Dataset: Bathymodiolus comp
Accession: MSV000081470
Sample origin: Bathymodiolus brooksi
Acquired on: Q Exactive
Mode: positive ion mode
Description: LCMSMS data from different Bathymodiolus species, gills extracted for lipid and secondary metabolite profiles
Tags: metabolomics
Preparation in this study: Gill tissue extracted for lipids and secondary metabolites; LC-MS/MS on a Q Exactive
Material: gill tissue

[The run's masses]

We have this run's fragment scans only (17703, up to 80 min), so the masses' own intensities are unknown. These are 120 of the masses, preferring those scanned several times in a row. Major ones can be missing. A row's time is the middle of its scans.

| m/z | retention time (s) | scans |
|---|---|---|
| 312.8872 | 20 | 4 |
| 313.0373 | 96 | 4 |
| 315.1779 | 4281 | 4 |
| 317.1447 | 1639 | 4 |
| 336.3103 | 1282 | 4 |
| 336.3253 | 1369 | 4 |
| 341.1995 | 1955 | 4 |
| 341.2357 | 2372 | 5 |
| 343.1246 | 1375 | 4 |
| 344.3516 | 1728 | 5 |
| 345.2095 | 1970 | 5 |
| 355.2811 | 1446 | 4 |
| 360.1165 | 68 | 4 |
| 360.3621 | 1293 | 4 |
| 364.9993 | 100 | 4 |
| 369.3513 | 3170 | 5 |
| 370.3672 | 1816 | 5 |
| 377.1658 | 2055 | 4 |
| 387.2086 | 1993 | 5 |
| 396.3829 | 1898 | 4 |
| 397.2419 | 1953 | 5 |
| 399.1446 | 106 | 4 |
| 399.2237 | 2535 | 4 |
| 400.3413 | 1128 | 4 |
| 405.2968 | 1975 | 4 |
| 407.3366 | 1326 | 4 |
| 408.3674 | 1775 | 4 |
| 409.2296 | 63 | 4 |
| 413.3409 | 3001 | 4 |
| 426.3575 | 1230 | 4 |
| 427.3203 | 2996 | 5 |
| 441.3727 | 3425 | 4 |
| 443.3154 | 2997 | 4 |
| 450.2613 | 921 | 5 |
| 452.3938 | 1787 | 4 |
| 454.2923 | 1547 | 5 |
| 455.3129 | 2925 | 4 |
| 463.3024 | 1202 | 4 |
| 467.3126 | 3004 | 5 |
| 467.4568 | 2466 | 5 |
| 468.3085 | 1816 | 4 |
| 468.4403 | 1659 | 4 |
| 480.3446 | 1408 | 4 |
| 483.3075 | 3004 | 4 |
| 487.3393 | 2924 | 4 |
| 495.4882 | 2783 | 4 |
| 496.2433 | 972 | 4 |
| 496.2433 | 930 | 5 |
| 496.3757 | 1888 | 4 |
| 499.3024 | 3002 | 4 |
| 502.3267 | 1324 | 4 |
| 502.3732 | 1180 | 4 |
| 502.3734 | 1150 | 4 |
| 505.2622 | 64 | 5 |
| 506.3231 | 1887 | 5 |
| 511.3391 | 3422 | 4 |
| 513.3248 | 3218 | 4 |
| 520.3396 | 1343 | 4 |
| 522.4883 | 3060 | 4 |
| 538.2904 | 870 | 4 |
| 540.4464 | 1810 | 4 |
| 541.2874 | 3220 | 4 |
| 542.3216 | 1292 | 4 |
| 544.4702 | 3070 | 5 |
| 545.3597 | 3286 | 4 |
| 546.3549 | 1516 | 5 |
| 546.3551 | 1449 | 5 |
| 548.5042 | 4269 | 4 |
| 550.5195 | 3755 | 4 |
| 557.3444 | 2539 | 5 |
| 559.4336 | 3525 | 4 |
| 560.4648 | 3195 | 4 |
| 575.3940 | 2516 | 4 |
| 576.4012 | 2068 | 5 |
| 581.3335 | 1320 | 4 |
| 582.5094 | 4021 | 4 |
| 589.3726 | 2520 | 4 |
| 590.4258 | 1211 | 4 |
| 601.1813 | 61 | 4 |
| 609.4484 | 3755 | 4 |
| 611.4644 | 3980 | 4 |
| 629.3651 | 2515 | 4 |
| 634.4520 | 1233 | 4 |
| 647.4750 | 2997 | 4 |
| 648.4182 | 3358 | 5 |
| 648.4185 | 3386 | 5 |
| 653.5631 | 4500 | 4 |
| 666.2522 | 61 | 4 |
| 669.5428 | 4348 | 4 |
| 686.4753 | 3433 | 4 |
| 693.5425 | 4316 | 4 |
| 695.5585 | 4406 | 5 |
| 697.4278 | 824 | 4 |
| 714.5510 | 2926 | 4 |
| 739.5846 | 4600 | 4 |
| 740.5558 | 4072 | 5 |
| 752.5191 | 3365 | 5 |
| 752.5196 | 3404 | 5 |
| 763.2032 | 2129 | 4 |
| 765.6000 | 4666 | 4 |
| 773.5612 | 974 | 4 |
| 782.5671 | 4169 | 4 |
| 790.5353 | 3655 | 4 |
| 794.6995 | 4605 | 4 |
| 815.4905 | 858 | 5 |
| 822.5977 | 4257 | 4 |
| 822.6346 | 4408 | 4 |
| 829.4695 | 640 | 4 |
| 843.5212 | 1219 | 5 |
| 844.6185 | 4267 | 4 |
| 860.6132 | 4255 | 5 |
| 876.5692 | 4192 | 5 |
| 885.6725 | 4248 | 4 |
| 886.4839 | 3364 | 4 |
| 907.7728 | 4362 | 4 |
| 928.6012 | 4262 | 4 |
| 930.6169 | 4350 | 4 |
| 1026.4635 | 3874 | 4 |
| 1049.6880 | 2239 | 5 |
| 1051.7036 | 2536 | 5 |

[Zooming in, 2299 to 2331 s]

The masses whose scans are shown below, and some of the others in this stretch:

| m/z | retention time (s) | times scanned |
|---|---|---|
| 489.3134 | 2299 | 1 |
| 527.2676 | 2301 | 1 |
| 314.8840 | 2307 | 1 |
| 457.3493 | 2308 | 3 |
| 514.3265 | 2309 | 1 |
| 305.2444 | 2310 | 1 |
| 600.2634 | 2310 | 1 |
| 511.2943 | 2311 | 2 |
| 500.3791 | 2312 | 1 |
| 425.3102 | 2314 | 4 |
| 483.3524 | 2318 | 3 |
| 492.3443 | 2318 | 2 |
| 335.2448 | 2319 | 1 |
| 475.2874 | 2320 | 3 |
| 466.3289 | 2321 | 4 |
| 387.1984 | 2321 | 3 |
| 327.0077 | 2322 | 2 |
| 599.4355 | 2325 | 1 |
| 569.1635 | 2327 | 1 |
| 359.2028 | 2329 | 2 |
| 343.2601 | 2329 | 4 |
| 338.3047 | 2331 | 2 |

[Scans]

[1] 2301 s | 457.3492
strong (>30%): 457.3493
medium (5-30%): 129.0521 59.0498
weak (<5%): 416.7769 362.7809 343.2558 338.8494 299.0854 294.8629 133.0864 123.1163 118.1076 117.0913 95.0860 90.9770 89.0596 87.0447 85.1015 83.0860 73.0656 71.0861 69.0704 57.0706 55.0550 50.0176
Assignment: Low-mass fragments fit 133.0864 C6H13O3+, 117.0913 C6H13O2+, 95.0860 C7H11+, 89.0596 C4H9O2+, 87.0447 C4H7O2+, 85.1015 C6H13+, 83.0860 C6H11+, 71.0861 C5H11+, 69.0704 C5H9+, 59.0498 C3H7O+, 57.0706 C4H9+. Formula: undetermined. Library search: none.

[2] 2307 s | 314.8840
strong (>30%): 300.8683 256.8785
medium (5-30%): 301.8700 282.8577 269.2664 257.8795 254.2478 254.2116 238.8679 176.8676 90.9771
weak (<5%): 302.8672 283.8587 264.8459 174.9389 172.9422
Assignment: Likely inorganic or metal-containing ion.

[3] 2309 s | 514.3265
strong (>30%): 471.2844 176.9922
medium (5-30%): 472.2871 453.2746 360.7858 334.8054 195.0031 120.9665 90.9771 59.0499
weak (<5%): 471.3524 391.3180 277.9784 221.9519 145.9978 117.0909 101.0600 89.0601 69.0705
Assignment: Likely the lipid LPE O-20:2 (C25H50NO6P, [M+Na]+).
Peaks: 471.2844 C23H45NaO6P+ loss of C2H5N; 453.2746 C23H43NaO5P+ loss of C2H7NO; 195.0031 C3H9NaO6P+; 176.9922 C3H7NaO5P+; 59.0499 C3H7O+

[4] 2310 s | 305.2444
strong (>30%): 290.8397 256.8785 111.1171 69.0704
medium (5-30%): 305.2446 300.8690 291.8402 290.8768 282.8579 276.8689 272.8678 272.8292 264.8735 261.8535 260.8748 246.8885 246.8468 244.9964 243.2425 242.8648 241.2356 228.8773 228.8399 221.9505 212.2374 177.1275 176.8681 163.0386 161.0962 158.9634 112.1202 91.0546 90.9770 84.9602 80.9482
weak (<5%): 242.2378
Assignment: Low-mass fragments fit 111.1171 C8H15+, 91.0546 C7H7+, 69.0704 C5H9+. Formula: undetermined. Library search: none.

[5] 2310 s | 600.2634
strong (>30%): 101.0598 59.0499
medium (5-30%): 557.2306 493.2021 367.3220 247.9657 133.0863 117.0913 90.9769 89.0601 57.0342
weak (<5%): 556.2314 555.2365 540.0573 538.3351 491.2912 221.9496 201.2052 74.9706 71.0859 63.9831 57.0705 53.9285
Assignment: Low-mass fragments fit 133.0863 C6H13O3+, 117.0913 C6H13O2+, 101.0598 C5H9O2+, 89.0601 C4H9O2+. Formula: undetermined. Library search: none.

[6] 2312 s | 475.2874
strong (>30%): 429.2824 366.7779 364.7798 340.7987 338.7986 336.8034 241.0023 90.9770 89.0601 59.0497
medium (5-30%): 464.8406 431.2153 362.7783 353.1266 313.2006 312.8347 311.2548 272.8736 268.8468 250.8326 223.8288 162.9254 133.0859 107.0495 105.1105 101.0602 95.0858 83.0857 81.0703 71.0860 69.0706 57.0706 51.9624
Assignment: Precursor loses CH2O2 to 429.2824. Low-mass fragments fit 133.0859 C6H13O3+, 107.0495 C7H7O+, 101.0602 C5H9O2+, 95.0858 C7H11+, 89.0601 C4H9O2+, 83.0857 C6H11+, 81.0703 C6H9+, 71.0860 C5H11+, 69.0706 C5H9+, 59.0497 C3H7O+, 57.0706 C4H9+. Formula: undetermined. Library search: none.

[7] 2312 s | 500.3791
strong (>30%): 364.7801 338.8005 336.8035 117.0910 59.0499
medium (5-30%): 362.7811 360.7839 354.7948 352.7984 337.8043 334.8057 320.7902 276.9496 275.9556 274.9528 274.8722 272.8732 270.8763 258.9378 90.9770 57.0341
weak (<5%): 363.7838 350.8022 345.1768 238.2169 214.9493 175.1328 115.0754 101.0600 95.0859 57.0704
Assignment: Ion formula probably C24H54NO9+. A better scan would help confirm this. Some main peaks are unassigned, so the spectrum may be mixed.

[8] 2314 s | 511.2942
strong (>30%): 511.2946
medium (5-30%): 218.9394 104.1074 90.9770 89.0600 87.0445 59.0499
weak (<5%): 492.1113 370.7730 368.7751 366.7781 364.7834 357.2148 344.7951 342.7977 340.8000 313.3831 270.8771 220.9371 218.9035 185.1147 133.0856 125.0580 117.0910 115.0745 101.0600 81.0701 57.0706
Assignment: Ion formula probably C29H45NaO4P+. Another ion of the same compound would help confirm this.

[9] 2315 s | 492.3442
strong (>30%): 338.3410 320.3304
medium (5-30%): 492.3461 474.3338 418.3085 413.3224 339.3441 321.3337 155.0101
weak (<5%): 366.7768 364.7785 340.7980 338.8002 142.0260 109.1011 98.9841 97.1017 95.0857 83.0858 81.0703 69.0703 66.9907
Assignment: The ion is C25H51NO6P+.

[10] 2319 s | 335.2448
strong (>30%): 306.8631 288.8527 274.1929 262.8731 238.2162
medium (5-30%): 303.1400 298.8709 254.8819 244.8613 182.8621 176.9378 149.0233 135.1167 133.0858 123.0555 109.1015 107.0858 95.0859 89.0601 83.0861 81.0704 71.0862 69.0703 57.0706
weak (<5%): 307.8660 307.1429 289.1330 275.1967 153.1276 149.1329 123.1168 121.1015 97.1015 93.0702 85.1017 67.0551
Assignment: Low-mass fragments fit 135.1167 C10H15+, 123.0555 C6H7N2O+, 109.1015 C8H13+, 107.0858 C8H11+, 95.0859 C7H11+, 89.0601 C4H9O2+, 83.0861 C6H11+, 81.0704 C6H9+, 71.0862 C5H11+, 69.0703 C5H9+, 57.0706 C4H9+. Formula: undetermined. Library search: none.

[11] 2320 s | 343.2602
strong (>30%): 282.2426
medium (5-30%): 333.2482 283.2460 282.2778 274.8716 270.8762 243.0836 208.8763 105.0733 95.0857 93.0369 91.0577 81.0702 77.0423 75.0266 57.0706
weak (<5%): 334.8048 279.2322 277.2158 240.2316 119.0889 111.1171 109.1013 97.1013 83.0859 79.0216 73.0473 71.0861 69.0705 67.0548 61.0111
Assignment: Ion formula probably C18H35N2O4+.
Peaks: 282.2426 C17H32NO2+ loss of CH3NO2; 95.0857 C7H11+; 81.0702 C6H9+; 57.0706 C4H9+

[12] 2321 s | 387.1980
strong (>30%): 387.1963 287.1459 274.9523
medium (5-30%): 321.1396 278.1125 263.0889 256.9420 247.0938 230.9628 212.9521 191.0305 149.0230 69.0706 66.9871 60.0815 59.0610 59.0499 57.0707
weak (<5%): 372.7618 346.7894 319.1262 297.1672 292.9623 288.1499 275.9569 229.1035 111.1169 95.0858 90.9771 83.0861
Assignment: Low-mass fragments fit 69.0706 C5H9+, 59.0610 C2H7N2+. Formula: undetermined. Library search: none.

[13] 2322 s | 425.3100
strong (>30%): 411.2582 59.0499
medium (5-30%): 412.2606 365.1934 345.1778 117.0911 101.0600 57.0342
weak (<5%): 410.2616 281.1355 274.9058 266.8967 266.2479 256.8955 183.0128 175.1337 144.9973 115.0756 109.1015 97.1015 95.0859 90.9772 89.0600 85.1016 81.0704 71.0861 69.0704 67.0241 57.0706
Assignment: [M+H]+ of C21H44O8; probably PPG (7), CC(O)COC(C)COC(C)COC(C)COC(C)COC(C)COC(C)CO or a near isomer. Likely class: Organooxygen compounds.
Candidates for C21H44O8 [M+H]+, with the chance of each: PPG (7), CC(O)COC(C)COC(C)COC(C)COC(C)COC(C)COC(C)CO, p=0.33; CC(O)COCC(C)OCC(C)OCC(C)OCC(C)OCC(C)OCC(C)O, p=0.06; something else, p=0.61
Peaks: 117.0911 C6H13O2+; 101.0600 C5H9O2+; 59.0499 C3H7O+; 57.0706 C4H9+; 57.0342 C3H5O+

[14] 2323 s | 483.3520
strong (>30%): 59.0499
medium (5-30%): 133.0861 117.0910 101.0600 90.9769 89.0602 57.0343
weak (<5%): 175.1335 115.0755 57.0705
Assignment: [M+H]+ of C24H50O9; probably PPG (8), CC(O)COC(C)COC(C)COC(C)COC(C)COC(C)COC(C)COC(C)CO or a near isomer. Likely class: Organooxygen compounds.
Candidates for C24H50O9 [M+H]+, with the chance of each: PPG (8), CC(O)COC(C)COC(C)COC(C)COC(C)COC(C)COC(C)COC(C)CO, p=0.23; CC(O)COC(C)COC(C)COC(C)COCC(C)OCC(C)OCC(C)OCC(C)O, p=0.13; something else, p=0.64
Peaks: 133.0861 C6H13O3+; 117.0910 C6H13O2+; 101.0600 C5H9O2+; 89.0602 C4H9O2+; 59.0499 C3H7O+; 57.0343 C3H5O+

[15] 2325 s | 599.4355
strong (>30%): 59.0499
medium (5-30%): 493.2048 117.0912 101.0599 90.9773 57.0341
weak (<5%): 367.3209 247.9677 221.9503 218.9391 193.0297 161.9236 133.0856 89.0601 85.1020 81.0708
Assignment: [M+H]+ of C30H62O11; a weak lead is CC(O)COC(C)COC(C)COC(C)COC(C)COCC(C)OCC(C)OCC(C)OCC(C)OCC(C)O or something close to it. Likely class: Organooxygen compounds.
Peaks: 117.0912 C6H13O2+; 101.0599 C5H9O2+; 81.0708 C6H9+; 59.0499 C3H7O+; 57.0341 C3H5O+

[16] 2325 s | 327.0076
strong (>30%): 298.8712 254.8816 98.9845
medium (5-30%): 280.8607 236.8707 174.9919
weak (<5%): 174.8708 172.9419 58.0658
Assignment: Ion formula probably C9H19Cl3O4P+. Likely class: Organic phosphoric acids and derivatives.
Candidates for C9H18Cl3O4P [M+H]+, with the chance of each: Tris(1-chloro-2-propyl)phosphate, CC(CCl)OP(=O)(OC(C)CCl)OC(C)CCl, p=0.22; something else, p=0.78

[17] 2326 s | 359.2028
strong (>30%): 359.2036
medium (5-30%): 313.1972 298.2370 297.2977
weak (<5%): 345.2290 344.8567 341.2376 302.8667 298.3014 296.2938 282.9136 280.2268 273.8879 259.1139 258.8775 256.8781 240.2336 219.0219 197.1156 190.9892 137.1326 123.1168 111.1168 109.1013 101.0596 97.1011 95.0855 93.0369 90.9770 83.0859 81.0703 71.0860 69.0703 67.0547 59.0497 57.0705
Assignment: Precursor loses CH2O2 to 313.1972. Low-mass fragments fit 109.1013 C8H13+, 95.0855 C7H11+, 83.0859 C6H11+, 81.0703 C6H9+, 71.0860 C5H11+, 69.0703 C5H9+, 59.0497 C3H7O+, 57.0705 C4H9+. Formula: undetermined. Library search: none.

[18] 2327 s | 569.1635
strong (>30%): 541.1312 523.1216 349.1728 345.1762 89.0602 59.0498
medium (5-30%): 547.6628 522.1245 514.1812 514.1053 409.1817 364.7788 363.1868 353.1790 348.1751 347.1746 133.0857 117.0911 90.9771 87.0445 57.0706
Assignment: Low-mass fragments fit 117.0911 C6H13O2+, 89.0602 C4H9O2+, 87.0445 C4H7O2+, 59.0498 C3H7O+. Formula: undetermined. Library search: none.

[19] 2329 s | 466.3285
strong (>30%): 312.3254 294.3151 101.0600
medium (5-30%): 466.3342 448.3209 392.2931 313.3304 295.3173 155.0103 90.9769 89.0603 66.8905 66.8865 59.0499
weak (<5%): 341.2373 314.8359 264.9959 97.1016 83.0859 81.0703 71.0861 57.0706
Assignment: The ion is C23H49NO6P+.

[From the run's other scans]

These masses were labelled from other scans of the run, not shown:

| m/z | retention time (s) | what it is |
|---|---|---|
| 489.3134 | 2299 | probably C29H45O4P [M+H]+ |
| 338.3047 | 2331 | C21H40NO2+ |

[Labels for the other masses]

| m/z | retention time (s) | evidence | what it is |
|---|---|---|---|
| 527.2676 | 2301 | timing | probably [M+K]+ of the molecule that gives 489.3134 (C29H45O4P) |
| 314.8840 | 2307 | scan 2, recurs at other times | probably an inorganic or metal-containing ion (perhaps background, or a peak's tail) |
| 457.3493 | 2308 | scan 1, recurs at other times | unlabelled (perhaps background, or a peak's tail) |
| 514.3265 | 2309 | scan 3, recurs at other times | likely LPE O-20:2, C25H50NO6P [M+Na]+ (perhaps background, or a peak's tail) |
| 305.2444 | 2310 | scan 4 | unlabelled |
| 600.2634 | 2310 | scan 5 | unlabelled |
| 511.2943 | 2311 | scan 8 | tentatively C29H45NaO4P+ |
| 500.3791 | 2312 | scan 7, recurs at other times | tentatively C24H54NO9+ (the spectrum may be mixed) (perhaps background, or a peak's tail) |
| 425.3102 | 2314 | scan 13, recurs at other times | likely PPG (7) or an isomer, C21H44O8 [M+H]+, usually a lab contaminant (perhaps background, or a peak's tail) |
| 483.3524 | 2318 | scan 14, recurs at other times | likely PPG (8) or an isomer, C24H50O9 [M+H]+, usually a lab contaminant (perhaps background, or a peak's tail) |
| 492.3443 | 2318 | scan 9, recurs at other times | probably C25H51NO6P+ (perhaps background, or a peak's tail) |
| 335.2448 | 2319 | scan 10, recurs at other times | unlabelled (perhaps background, or a peak's tail) |
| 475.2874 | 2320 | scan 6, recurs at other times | unlabelled (perhaps background, or a peak's tail) |
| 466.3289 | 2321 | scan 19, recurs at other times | probably C23H49NO6P+ (perhaps background, or a peak's tail) |
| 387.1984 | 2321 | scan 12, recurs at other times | unlabelled (perhaps background, or a peak's tail) |
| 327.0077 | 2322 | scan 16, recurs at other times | tentatively C9H19Cl3O4P+ (perhaps background, or a peak's tail) |
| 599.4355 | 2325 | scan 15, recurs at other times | tentatively CC(O)COC(C)COC(C)COC(C)COC(C)COCC(C)OCC(C)OCC(C)OCC(C)OCC(C)O or an isomer, C30H62O11 [M+H]+, usually a lab contaminant (perhaps background, or a peak's tail) |
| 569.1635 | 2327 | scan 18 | unlabelled |
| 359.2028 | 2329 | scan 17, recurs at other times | unlabelled (perhaps background, or a peak's tail) |
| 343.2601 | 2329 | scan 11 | tentatively C18H35N2O4+ |

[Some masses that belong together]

- At 2299 s, 2 masses probably come from one molecule, C29H45O4P: 489.3134 [M+H]+ and 527.2676 [M+K]+.